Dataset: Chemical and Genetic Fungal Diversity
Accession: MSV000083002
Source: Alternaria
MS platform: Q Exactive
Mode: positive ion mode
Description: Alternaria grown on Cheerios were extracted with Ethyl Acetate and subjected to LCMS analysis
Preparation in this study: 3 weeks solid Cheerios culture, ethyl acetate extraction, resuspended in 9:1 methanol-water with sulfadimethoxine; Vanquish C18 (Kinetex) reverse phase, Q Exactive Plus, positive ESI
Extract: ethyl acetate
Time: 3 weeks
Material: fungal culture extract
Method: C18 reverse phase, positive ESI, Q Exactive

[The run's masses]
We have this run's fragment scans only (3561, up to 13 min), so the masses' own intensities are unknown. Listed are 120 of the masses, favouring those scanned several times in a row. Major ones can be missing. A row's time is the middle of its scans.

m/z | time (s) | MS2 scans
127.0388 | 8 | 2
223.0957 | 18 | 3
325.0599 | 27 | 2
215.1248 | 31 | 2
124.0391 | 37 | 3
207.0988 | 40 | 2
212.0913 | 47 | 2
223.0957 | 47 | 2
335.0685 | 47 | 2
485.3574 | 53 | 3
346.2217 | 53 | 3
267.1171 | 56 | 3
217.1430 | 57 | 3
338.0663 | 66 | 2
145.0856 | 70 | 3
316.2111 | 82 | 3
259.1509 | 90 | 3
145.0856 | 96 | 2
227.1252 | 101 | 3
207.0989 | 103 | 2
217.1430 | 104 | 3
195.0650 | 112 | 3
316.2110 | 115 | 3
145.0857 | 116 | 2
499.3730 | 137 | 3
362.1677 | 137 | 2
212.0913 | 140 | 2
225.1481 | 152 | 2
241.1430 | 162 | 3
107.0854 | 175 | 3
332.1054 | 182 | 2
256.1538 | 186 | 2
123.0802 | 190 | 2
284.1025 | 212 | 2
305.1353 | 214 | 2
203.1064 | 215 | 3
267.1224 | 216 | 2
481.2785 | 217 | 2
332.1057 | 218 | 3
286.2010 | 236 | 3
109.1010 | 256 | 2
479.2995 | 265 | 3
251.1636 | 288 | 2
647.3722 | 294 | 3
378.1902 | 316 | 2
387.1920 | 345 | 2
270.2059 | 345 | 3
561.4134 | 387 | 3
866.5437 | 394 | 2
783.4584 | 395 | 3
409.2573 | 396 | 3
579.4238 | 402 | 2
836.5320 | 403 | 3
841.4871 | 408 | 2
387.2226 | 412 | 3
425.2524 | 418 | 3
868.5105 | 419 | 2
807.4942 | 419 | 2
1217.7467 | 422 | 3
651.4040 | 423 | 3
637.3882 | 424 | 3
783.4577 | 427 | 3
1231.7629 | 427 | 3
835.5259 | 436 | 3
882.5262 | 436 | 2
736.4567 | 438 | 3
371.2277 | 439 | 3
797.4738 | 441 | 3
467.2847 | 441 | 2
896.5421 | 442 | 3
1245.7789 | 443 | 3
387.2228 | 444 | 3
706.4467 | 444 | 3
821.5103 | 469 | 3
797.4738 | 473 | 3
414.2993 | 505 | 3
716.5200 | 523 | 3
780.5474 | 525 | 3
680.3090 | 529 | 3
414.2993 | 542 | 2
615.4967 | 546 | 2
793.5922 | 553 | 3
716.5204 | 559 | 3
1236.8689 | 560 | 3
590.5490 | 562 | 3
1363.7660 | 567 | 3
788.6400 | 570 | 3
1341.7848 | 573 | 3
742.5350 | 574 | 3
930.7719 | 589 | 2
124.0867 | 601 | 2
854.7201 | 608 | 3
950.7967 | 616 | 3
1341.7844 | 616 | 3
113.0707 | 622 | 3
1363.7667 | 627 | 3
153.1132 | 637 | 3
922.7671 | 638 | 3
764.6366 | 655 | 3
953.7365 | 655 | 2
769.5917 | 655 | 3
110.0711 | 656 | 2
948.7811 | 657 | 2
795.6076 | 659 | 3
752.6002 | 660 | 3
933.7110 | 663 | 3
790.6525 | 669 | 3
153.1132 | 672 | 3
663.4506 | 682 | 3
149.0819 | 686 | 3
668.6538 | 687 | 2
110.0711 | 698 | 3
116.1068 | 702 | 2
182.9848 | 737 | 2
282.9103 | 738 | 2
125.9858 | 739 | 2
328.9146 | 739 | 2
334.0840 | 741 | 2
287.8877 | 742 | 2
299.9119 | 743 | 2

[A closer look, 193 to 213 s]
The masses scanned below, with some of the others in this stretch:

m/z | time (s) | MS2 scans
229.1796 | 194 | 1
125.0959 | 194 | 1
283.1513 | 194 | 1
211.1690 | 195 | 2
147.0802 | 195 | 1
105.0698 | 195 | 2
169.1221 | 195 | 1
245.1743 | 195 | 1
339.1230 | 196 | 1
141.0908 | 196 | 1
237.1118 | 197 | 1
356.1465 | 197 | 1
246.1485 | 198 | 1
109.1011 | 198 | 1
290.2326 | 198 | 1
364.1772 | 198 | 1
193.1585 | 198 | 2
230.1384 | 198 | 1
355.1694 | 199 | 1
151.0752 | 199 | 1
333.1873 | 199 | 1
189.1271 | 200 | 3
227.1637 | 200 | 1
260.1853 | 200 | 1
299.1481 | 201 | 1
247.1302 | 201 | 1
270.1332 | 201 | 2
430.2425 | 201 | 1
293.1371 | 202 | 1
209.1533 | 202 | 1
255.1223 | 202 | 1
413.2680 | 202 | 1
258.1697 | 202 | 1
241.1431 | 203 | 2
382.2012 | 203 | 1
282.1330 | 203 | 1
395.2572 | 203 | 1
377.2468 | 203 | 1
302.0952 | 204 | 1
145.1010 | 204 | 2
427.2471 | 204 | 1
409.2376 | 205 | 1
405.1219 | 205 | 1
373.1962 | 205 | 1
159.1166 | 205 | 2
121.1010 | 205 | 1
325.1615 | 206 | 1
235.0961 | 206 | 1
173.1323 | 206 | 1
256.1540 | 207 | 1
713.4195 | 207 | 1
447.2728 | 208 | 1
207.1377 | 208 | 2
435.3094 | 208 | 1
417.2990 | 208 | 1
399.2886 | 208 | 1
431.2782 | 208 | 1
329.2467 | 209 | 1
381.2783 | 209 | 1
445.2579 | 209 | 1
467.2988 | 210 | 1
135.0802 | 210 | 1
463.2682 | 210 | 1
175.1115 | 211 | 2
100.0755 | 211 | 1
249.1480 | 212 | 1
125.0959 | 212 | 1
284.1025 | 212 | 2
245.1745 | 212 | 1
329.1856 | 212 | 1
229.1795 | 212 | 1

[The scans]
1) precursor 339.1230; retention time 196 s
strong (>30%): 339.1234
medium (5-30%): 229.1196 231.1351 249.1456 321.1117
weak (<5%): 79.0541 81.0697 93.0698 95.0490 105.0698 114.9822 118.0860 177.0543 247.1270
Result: Precursor loses H2O to 321.1117. Small ions: 118.0860 C5H12NO2+, 105.0698 C8H9+, 95.0490 C6H7O+, 93.0698 C7H9+, 81.0697 C6H9+, 79.0541 C6H7+. No confident formula. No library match.

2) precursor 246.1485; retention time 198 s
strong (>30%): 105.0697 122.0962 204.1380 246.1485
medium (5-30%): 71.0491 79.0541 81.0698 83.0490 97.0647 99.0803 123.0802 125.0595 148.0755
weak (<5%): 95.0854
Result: C15H20NO2+; most likely C15H19NO2 as [M+H]+. No structure assigned. Confidence 0.97.
Annotated peaks: 246.1485 C15H20NO2+ (precursor); 204.1380 C13H18NO+ (C2H2O lost); 148.0755 C9H10NO+ (C6H10O lost); 125.0595 C7H9O2+; 123.0802 C8H11O+; 122.0962 C8H12N+; 105.0697 C8H9+; 99.0803 C6H11O+; 97.0647 C6H9O+; 95.0854 C7H11+; 83.0490 C5H7O+; 81.0698 C6H9+; 79.0541 C6H7+; 71.0491 C4H7O+

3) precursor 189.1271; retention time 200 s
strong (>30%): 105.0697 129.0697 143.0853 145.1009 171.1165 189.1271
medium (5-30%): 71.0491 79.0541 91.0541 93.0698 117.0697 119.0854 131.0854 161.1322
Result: The ion is C13H17O+. Confidence 1.00.
Annotated peaks: 189.1271 C13H17O+ (precursor); 171.1165 C13H15+ (H2O lost); 161.1322 C12H17+ (CO lost); 145.1009 C11H13+ (C2H4O lost); 143.0853 C11H11+ (C2H6O lost); 131.0854 C10H11+ (C3H6O lost); 129.0697 C10H9+ (C3H8O lost); 119.0854 C9H11+ (C4H6O lost); 117.0697 C9H9+ (C4H8O lost); 105.0697 C8H9+ (C5H8O lost); 93.0698 C7H9+ (C6H8O lost); 91.0541 C7H7+ (C6H10O lost); 79.0541 C6H7+; 71.0491 C4H7O+

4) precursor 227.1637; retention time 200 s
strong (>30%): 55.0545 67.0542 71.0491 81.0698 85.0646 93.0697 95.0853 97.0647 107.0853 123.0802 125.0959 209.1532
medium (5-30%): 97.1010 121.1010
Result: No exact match. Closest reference: FA 18:3;O ([M+H]+ 295.2268), shifted by -68.0626 (-C5H8). That gives C13H22O3 ([M+H]+). Treat the relationship as a lead only.
Annotated peaks: 209.1532 C13H21O2+ (H2O lost); 125.0959 C8H13O+; 123.0802 C8H11O+; 107.0853 C8H11+; 97.1010 C7H13+; 97.0647 C6H9O+; 95.0853 C7H11+; 93.0697 C7H9+; 85.0646 C5H9O+; 81.0698 C6H9+; 71.0491 C4H7O+; 67.0542 C5H7+; 55.0545 C4H7+

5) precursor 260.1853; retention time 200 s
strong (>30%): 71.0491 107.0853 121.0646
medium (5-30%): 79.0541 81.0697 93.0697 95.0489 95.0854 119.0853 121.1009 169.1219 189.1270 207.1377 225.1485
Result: C13H26NO4+; most likely C13H22O4 as [M+NH4]+. No structure assigned. Confidence 0.99.
Annotated peaks: 225.1485 C13H21O3+ (H2O + NH3 lost); 207.1377 C13H19O2+ (2 H2O + NH3 lost); 189.1270 C13H17O+; 169.1219 C10H17O2+ (C3H9NO2 lost); 121.0646 C8H9O+; 119.0853 C9H11+; 107.0853 C8H11+; 95.0854 C7H11+; 95.0489 C6H7O+; 93.0697 C7H9+; 81.0697 C6H9+; 79.0541 C6H7+; 71.0491 C4H7O+

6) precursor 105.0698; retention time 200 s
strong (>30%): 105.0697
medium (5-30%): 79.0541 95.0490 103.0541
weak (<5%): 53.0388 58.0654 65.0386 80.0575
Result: The ion is C8H9+. Confidence 1.00.
Annotated peaks: 105.0697 C8H9+ (precursor); 79.0541 C6H7+ (C2H2 lost); 65.0386 C5H5+ (C3H4 lost); 53.0388 C4H5+ (C4H4 lost)

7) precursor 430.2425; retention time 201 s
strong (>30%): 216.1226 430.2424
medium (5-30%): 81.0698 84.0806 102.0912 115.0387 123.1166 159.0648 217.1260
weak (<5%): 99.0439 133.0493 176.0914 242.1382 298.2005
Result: The ion is C21H36NO8+. Confidence 0.99. Class: Carboxylic acids and derivatives.
Annotated peaks: 430.2424 C21H36NO8+ (precursor); 216.1226 C10H18NO4+; 176.0914 C7H14NO4+; 159.0648 C7H11O4+; 123.1166 C9H15+; 115.0387 C5H7O3+; 102.0912 C5H12NO+; 84.0806 C5H10N+; 81.0698 C6H9+

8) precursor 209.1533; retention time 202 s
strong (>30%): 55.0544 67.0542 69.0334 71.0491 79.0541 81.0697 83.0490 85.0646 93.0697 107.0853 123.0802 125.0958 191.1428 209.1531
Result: The ion is C13H21O2+. Confidence 1.00.
Annotated peaks: 209.1531 C13H21O2+ (precursor); 191.1428 C13H19O+ (H2O lost); 125.0958 C8H13O+ (C5H8O lost); 123.0802 C8H11O+ (C5H10O lost); 107.0853 C8H11+; 93.0697 C7H9+; 85.0646 C5H9O+; 83.0490 C5H7O+; 81.0697 C6H9+; 79.0541 C6H7+; 71.0491 C4H7O+; 69.0334 C4H5O+; 67.0542 C5H7+; 55.0544 C4H7+

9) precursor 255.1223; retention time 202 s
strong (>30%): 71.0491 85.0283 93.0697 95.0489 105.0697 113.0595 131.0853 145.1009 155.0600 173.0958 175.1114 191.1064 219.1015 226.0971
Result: C13H19O5+; most likely C13H18O5 as [M+H]+. No structure assigned. Confidence 0.84.
Possible structures for C13H18O5 [M+H]+ (probability): CC12CCC3CCCC4CC(=O)OC(O1)C34OO2, p=0.19; CC1CCC2CC(=O)OC3OC4CCC1C23OO4, p=0.08; not listed, p=0.73
Annotated peaks: 219.1015 C13H15O3+ (2 H2O lost); 191.1064 C12H15O2+ (CH2O2 + H2O lost); 175.1114 C12H15O+ (CH4O4 lost); 173.0958 C12H13O+; 145.1009 C11H13+; 131.0853 C10H11+; 113.0595 C6H9O2+; 105.0697 C8H9+; 95.0489 C6H7O+; 93.0697 C7H9+; 85.0283 C4H5O2+; 71.0491 C4H7O+

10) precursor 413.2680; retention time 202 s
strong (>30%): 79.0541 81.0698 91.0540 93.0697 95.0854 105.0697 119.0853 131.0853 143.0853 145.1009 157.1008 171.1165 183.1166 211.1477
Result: The ion is C26H37O4+. Confidence 0.92.
Annotated peaks: 211.1477 C16H19+; 183.1166 C14H15+; 171.1165 C13H15+; 157.1008 C12H13+; 145.1009 C11H13+; 143.0853 C11H11+; 131.0853 C10H11+; 119.0853 C9H11+; 105.0697 C8H9+; 95.0854 C7H11+; 93.0697 C7H9+; 91.0540 C7H7+; 81.0698 C6H9+; 79.0541 C6H7+

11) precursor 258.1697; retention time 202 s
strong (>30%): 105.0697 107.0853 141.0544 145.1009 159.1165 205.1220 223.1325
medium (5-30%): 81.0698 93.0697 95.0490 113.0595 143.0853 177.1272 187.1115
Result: C13H24NO4+; most likely C13H20O4 as [M+NH4]+. No structure assigned. Confidence 1.00.
Annotated peaks: 223.1325 C13H19O3+ (H2O + NH3 lost); 205.1220 C13H17O2+ (2 H2O + NH3 lost); 187.1115 C13H15O+; 177.1272 C12H17O+; 159.1165 C12H15+; 145.1009 C11H13+; 143.0853 C11H11+; 141.0544 C7H9O3+; 113.0595 C6H9O2+; 107.0853 C8H11+; 105.0697 C8H9+; 95.0490 C6H7O+; 93.0697 C7H9+; 81.0698 C6H9+

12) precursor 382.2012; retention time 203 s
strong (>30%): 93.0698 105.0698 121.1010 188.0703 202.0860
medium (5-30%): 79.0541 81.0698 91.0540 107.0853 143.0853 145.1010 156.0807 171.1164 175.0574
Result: Candidate ion formulas, none certain: C23H28NO4+, score 0.84. Assuming C23H28NO4+: peaks explained: 202.0860 C12H12NO2+, 188.0703 C11H10NO2+, 171.1164 C13H15+, 156.0807 C11H10N+, 145.1010 C11H13+, 143.0853 C11H11+, 107.0853 C8H11+, 105.0698 C8H9+, 93.0698 C7H9+, 91.0540 C7H7+, 81.0698 C6H9+, 79.0541 C6H7+. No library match.

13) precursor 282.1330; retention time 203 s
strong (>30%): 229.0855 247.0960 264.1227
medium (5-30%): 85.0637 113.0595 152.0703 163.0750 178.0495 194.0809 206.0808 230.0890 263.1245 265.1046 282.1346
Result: The ion is C14H20NO5+. Confidence 1.00.
Annotated peaks: 282.1346 C14H20NO5+ (precursor); 264.1227 C14H18NO4+ (H2O lost); 247.0960 C14H15O4+ (H2O + NH3 lost); 229.0855 C14H13O3+ (2 H2O + NH3 lost); 206.0808 C11H12NO3+ (C3H8O2 lost); 194.0809 C10H12NO3+ (C4H8O2 lost); 178.0495 C9H8NO3+; 163.0750 C10H11O2+; 152.0703 C8H10NO2+; 113.0595 C6H9O2+; 85.0637 C5H9O+

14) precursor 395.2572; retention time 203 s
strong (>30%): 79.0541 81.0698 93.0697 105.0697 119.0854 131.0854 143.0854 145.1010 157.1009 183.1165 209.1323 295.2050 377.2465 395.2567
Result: The ion is C26H35O3+. Confidence 0.97.
Annotated peaks: 395.2567 C26H35O3+ (precursor); 377.2465 C26H33O2+ (H2O lost); 295.2050 C21H27O+; 209.1323 C16H17+; 183.1165 C14H15+; 157.1009 C12H13+; 145.1010 C11H13+; 143.0854 C11H11+; 131.0854 C10H11+; 119.0854 C9H11+; 105.0697 C8H9+; 93.0697 C7H9+; 81.0698 C6H9+; 79.0541 C6H7+

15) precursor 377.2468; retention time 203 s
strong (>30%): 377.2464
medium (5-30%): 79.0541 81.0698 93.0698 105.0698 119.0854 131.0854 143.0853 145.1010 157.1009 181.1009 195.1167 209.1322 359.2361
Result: Tentative composition C26H33O2+. Confidence 0.83.
Annotated peaks: 377.2464 C26H33O2+ (precursor); 359.2361 C26H31O+ (H2O lost); 209.1322 C16H17+; 195.1167 C15H15+; 181.1009 C14H13+; 157.1009 C12H13+; 145.1010 C11H13+; 143.0853 C11H11+; 131.0854 C10H11+; 119.0854 C9H11+; 105.0698 C8H9+; 93.0698 C7H9+; 81.0698 C6H9+; 79.0541 C6H7+

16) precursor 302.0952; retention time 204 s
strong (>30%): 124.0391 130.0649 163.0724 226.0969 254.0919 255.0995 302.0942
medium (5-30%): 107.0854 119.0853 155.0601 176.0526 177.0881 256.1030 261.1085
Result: C15H16N3O2S+; most likely C15H15N3O2S as [M+H]+. No structure assigned. Confidence 0.88.
Possible structures for C15H15N3O2S [M+H]+ (probability): Lasiodipline F, CSC12Cc3c([nH]c4ccccc34)C(C)(NC1=O)C(=O)N2, p=0.12; not listed, p=0.88
Annotated peaks: 302.0942 C15H16N3O2S+ (precursor); 255.0995 C14H13N3O2+•; 254.0919 C14H12N3O2+ (CH4S lost); 226.0969 C13H12N3O+ (C2H4OS lost); 176.0526 C10H10NS+; 155.0601 C10H7N2+; 130.0649 C9H8N+; 124.0391 C6H6NO2+; 119.0853 C9H11+; 107.0854 C8H11+

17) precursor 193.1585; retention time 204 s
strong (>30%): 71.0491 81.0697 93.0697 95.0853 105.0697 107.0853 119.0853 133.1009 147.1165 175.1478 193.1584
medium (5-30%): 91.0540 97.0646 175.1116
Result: The ion is C13H21O+. Confidence 1.00.
Annotated peaks: 193.1584 C13H21O+ (precursor); 175.1478 C13H19+ (H2O lost); 147.1165 C11H15+ (C2H6O lost); 133.1009 C10H13+ (C3H8O lost); 119.0853 C9H11+ (C4H10O lost); 107.0853 C8H11+ (C5H10O lost); 105.0697 C8H9+ (C5H12O lost); 97.0646 C6H9O+ (C7H12 lost); 95.0853 C7H11+ (C6H10O lost); 93.0697 C7H9+; 91.0540 C7H7+; 81.0697 C6H9+; 71.0491 C4H7O+

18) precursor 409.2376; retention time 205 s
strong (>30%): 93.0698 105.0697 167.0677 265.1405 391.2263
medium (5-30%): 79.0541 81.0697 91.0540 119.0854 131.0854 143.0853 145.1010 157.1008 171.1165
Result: Tentative composition C26H33O4+. This ion alone may not settle the call. Confidence 0.51.
Annotated peaks: 391.2263 C26H31O3+ (H2O lost); 171.1165 C13H15+; 157.1008 C12H13+; 145.1010 C11H13+; 143.0853 C11H11+; 131.0854 C10H11+; 119.0854 C9H11+; 105.0697 C8H9+; 93.0698 C7H9+; 91.0540 C7H7+; 81.0697 C6H9+; 79.0541 C6H7+

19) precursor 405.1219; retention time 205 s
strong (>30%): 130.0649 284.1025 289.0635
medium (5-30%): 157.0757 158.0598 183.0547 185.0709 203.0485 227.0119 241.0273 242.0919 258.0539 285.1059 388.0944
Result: C18H21N4O5S+; most likely C18H20N4O5S as [M+H]+. No structure assigned. Confidence 0.94.
Annotated peaks: 388.0944 C18H18N3O5S+ (NH3 lost); 289.0635 C14H13N2O3S+; 284.1025 C15H14N3O3+; 242.0919 C13H12N3O2+; 158.0598 C10H8NO+; 157.0757 C10H9N2+; 130.0649 C9H8N+

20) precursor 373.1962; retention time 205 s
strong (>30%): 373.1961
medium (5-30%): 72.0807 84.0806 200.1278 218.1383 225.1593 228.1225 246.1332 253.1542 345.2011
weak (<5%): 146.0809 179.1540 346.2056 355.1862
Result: C17H29N2O7+; most likely C17H28N2O7 as [M+H]+. No structure assigned. Confidence 0.84.
Annotated peaks: 373.1961 C17H29N2O7+ (precursor); 355.1862 C17H27N2O6+ (H2O lost); 345.2011 C16H29N2O6+ (CO lost); 253.1542 C13H21N2O3+; 246.1332 C11H20NO5+; 228.1225 C11H18NO4+; 225.1593 C12H21N2O2+; 218.1383 C10H20NO4+; 200.1278 C10H18NO3+; 179.1540 C11H19N2+; 146.0809 C6H12NO3+; 84.0806 C5H10N+; 72.0807 C4H10N+

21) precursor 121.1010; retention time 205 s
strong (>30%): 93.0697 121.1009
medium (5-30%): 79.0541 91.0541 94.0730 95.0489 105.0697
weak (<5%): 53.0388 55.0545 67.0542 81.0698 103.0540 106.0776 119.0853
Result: The ion is C9H13+. Confidence 1.00.
Annotated peaks: 105.0697 C8H9+ (CH4 lost); 93.0697 C7H9+ (C2H4 lost); 91.0541 C7H7+ (C2H6 lost); 79.0541 C6H7+ (C3H6 lost)

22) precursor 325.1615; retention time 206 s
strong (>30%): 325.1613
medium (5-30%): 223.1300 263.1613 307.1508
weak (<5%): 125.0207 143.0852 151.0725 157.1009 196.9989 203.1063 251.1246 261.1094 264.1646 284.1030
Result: C15H26NaO6+; most likely C15H26O6 as [M+Na]+. No structure assigned. Confidence 0.99.
Annotated peaks: 325.1613 C15H26NaO6+ (precursor); 307.1508 C15H24NaO5+ (H2O lost); 263.1613 C14H24NaO3+ (CH2O3 lost); 251.1246 C12H20NaO4+ (C3H6O2 lost); 223.1300 C11H20NaO3+; 203.1063 C13H15O2+; 157.1009 C12H13+; 151.0725 C7H12NaO2+; 143.0852 C11H11+; 125.0207 C4H6NaO3+

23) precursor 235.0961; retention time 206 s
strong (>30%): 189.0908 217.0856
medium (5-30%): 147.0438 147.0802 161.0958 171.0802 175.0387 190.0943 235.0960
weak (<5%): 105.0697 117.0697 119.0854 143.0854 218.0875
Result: The ion is C13H15O4+. Confidence 1.00.
Annotated peaks: 235.0960 C13H15O4+ (precursor); 217.0856 C13H13O3+ (H2O lost); 189.0908 C12H13O2+ (CH2O2 lost); 175.0387 C10H7O3+ (C3H8O lost); 171.0802 C12H11O+ (CH2O2 + H2O lost); 161.0958 C11H13O+ (C2H2O3 lost); 147.0802 C10H11O+ (C3H4O3 lost); 147.0438 C9H7O2+ (C4H8O2 lost)

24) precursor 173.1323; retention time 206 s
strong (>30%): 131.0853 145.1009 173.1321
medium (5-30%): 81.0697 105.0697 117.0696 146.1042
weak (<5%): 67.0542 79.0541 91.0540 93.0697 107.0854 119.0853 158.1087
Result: The ion is C13H17+. Confidence 1.00.
Annotated peaks: 173.1321 C13H17+ (precursor); 145.1009 C11H13+ (C2H4 lost); 131.0853 C10H11+ (C3H6 lost); 119.0853 C9H11+ (C4H6 lost); 117.0696 C9H9+ (C4H8 lost); 105.0697 C8H9+ (C5H8 lost); 93.0697 C7H9+ (C6H8 lost); 81.0697 C6H9+ (C7H8 lost)

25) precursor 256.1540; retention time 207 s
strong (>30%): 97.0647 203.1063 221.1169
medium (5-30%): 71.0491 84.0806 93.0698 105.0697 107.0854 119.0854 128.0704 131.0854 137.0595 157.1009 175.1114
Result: C13H22NO4+; most likely C13H18O4 as [M+NH4]+. No structure assigned. Confidence 0.96.
Annotated peaks: 221.1169 C13H17O3+ (H2O + NH3 lost); 203.1063 C13H15O2+ (2 H2O + NH3 lost); 175.1114 C12H15O+; 157.1009 C12H13+; 137.0595 C8H9O2+; 131.0854 C10H11+; 119.0854 C9H11+; 107.0854 C8H11+; 105.0697 C8H9+; 97.0647 C6H9O+; 93.0698 C7H9+; 71.0491 C4H7O+

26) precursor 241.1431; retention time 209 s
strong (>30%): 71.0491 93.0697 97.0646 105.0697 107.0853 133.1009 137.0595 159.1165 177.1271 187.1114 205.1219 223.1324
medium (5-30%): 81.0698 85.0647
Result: Elutes with scan 11, and together they fit one molecule, C13H20O4, as [M+NH4]+ there and [M+H]+ here. So this ion is probably C13H21O4+.
Annotated peaks: 223.1324 C13H19O3+ (H2O lost); 205.1219 C13H17O2+ (2 H2O lost); 187.1114 C13H15O+ (3 H2O lost); 177.1271 C12H17O+ (CH2O2 + H2O lost); 159.1165 C12H15+; 137.0595 C8H9O2+; 133.1009 C10H13+; 107.0853 C8H11+; 105.0697 C8H9+; 97.0646 C6H9O+; 93.0697 C7H9+; 85.0647 C5H9O+; 81.0698 C6H9+; 71.0491 C4H7O+

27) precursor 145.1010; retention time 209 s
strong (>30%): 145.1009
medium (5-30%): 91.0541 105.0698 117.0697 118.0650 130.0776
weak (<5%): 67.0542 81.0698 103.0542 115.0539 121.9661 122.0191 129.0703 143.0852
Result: The ion is C11H13+. Confidence 1.00.
Annotated peaks: 145.1009 C11H13+ (precursor); 130.0776 C10H10+•; 129.0703 C10H9+ (CH4 lost); 117.0697 C9H9+ (C2H4 lost); 115.0539 C9H7+ (C2H6 lost); 105.0698 C8H9+ (C3H4 lost); 91.0541 C7H7+ (C4H6 lost); 81.0698 C6H9+ (C5H4 lost); 67.0542 C5H7+ (C6H6 lost)

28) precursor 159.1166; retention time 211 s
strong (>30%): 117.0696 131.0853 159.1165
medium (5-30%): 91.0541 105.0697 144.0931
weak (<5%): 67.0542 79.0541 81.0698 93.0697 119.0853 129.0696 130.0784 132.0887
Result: The ion is C12H15+. Confidence 1.00.
Annotated peaks: 159.1165 C12H15+ (precursor); 144.0931 C11H12+•; 131.0853 C10H11+ (C2H4 lost); 129.0696 C10H9+ (C2H6 lost); 117.0696 C9H9+ (C3H6 lost); 105.0697 C8H9+ (C4H6 lost); 93.0697 C7H9+ (C5H6 lost); 91.0541 C7H7+ (C5H8 lost); 81.0698 C6H9+ (C6H6 lost); 79.0541 C6H7+ (C6H8 lost); 67.0542 C5H7+ (C7H8 lost)

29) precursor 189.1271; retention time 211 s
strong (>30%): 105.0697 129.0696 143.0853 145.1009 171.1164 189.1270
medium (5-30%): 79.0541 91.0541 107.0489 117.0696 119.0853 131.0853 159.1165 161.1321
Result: Level 3: related to the [M+H-2H2O]+ ion of Dihydrojasmonic Acid, CCCCCC1C(=O)CCC1CC(=O)O, with +C (+12.0000 Da). Ion formula C13H17O+. The formula is firmer than the structure.
Annotated peaks: 189.1270 C13H17O+ (precursor); 171.1164 C13H15+ (H2O lost); 161.1321 C12H17+ (CO lost); 159.1165 C12H15+ (CH2O lost); 145.1009 C11H13+ (C2H4O lost); 143.0853 C11H11+ (C2H6O lost); 131.0853 C10H11+ (C3H6O lost); 129.0696 C10H9+ (C3H8O lost); 119.0853 C9H11+ (C4H6O lost); 117.0696 C9H9+ (C4H8O lost); 107.0489 C7H7O+ (C6H10 lost); 105.0697 C8H9+ (C5H8O lost); 91.0541 C7H7+ (C6H10O lost); 79.0541 C6H7+

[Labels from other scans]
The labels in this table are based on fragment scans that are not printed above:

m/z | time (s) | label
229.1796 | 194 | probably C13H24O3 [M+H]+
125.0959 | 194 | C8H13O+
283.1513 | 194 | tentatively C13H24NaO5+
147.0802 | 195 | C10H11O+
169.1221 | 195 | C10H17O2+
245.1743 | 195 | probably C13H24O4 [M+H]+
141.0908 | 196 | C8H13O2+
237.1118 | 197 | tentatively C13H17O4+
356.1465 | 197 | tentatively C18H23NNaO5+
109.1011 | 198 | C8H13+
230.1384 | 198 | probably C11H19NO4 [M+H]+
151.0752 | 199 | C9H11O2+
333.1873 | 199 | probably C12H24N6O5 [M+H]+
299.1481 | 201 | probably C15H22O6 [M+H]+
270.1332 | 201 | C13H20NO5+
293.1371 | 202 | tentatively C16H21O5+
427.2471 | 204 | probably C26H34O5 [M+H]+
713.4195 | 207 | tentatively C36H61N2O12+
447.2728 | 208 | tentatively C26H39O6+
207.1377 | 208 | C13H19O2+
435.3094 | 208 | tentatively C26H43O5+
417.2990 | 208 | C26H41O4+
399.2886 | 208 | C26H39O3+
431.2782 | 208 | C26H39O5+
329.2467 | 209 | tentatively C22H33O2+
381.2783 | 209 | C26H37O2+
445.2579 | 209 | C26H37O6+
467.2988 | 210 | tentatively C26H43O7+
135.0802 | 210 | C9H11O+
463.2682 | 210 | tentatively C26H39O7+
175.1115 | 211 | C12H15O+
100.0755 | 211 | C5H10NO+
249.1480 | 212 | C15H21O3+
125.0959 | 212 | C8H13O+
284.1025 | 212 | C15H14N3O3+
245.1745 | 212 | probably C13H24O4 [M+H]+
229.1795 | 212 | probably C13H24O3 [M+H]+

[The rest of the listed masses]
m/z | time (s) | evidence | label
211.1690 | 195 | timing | probably [M+H-H2O]+ of the molecule that gives 229.1796 (C13H24O3)
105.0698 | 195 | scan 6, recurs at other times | C8H9+ (perhaps background, or a peak's tail)
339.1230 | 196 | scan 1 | no label
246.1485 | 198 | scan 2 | probably C15H19NO2 [M+H]+
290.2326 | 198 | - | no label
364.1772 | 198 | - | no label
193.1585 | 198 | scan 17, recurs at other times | C13H21O+ (perhaps background, or a peak's tail)
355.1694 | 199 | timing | probably [M+Na]+ of the molecule that gives 333.1873 (C12H24N6O5)
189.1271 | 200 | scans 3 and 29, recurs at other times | C13H17O+ (perhaps background, or a peak's tail)
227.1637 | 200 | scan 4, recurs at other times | probably C13H22O3 [M+H]+ (perhaps background, or a peak's tail)
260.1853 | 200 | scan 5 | probably C13H22O4 [M+NH4]+
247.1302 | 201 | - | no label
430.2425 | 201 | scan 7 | C21H36NO8+
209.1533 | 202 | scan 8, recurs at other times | C13H21O2+ (perhaps background, or a peak's tail)
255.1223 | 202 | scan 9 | probably C13H18O5 [M+H]+
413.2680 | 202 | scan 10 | C26H37O4+
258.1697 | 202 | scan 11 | probably C13H20O4 [M+NH4]+
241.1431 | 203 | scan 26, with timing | probably [M+H]+ of the molecule that gives 258.1697 (C13H20O4)
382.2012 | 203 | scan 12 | no label
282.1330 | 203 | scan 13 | C14H20NO5+
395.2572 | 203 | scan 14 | C26H35O3+
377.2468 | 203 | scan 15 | tentatively C26H33O2+
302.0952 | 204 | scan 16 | probably C15H15N3O2S [M+H]+
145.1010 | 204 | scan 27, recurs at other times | C11H13+ (perhaps background, or a peak's tail)
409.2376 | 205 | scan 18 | tentatively C26H33O4+
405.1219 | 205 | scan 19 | probably C18H20N4O5S [M+H]+
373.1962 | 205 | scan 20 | probably C17H28N2O7 [M+H]+
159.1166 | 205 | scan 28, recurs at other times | C12H15+ (perhaps background, or a peak's tail)
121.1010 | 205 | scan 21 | C9H13+
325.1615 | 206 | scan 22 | probably C15H26O6 [M+Na]+
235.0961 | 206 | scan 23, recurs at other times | C13H15O4+ (perhaps background, or a peak's tail)
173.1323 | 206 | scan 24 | C13H17+
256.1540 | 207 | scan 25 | probably C13H18O4 [M+NH4]+
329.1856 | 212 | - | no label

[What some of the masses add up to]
- At 194 s, 2 masses probably come from one molecule, C13H24O3: 229.1796 [M+H]+ and 211.1690 [M+H-H2O]+.
- At 199 s, 2 masses probably come from one molecule, C12H24N6O5: 333.1873 [M+H]+ and 355.1694 [M+Na]+.
- At 202 s, 2 masses probably come from one molecule, C13H20O4: 258.1697 [M+NH4]+ and 241.1431 [M+H]+.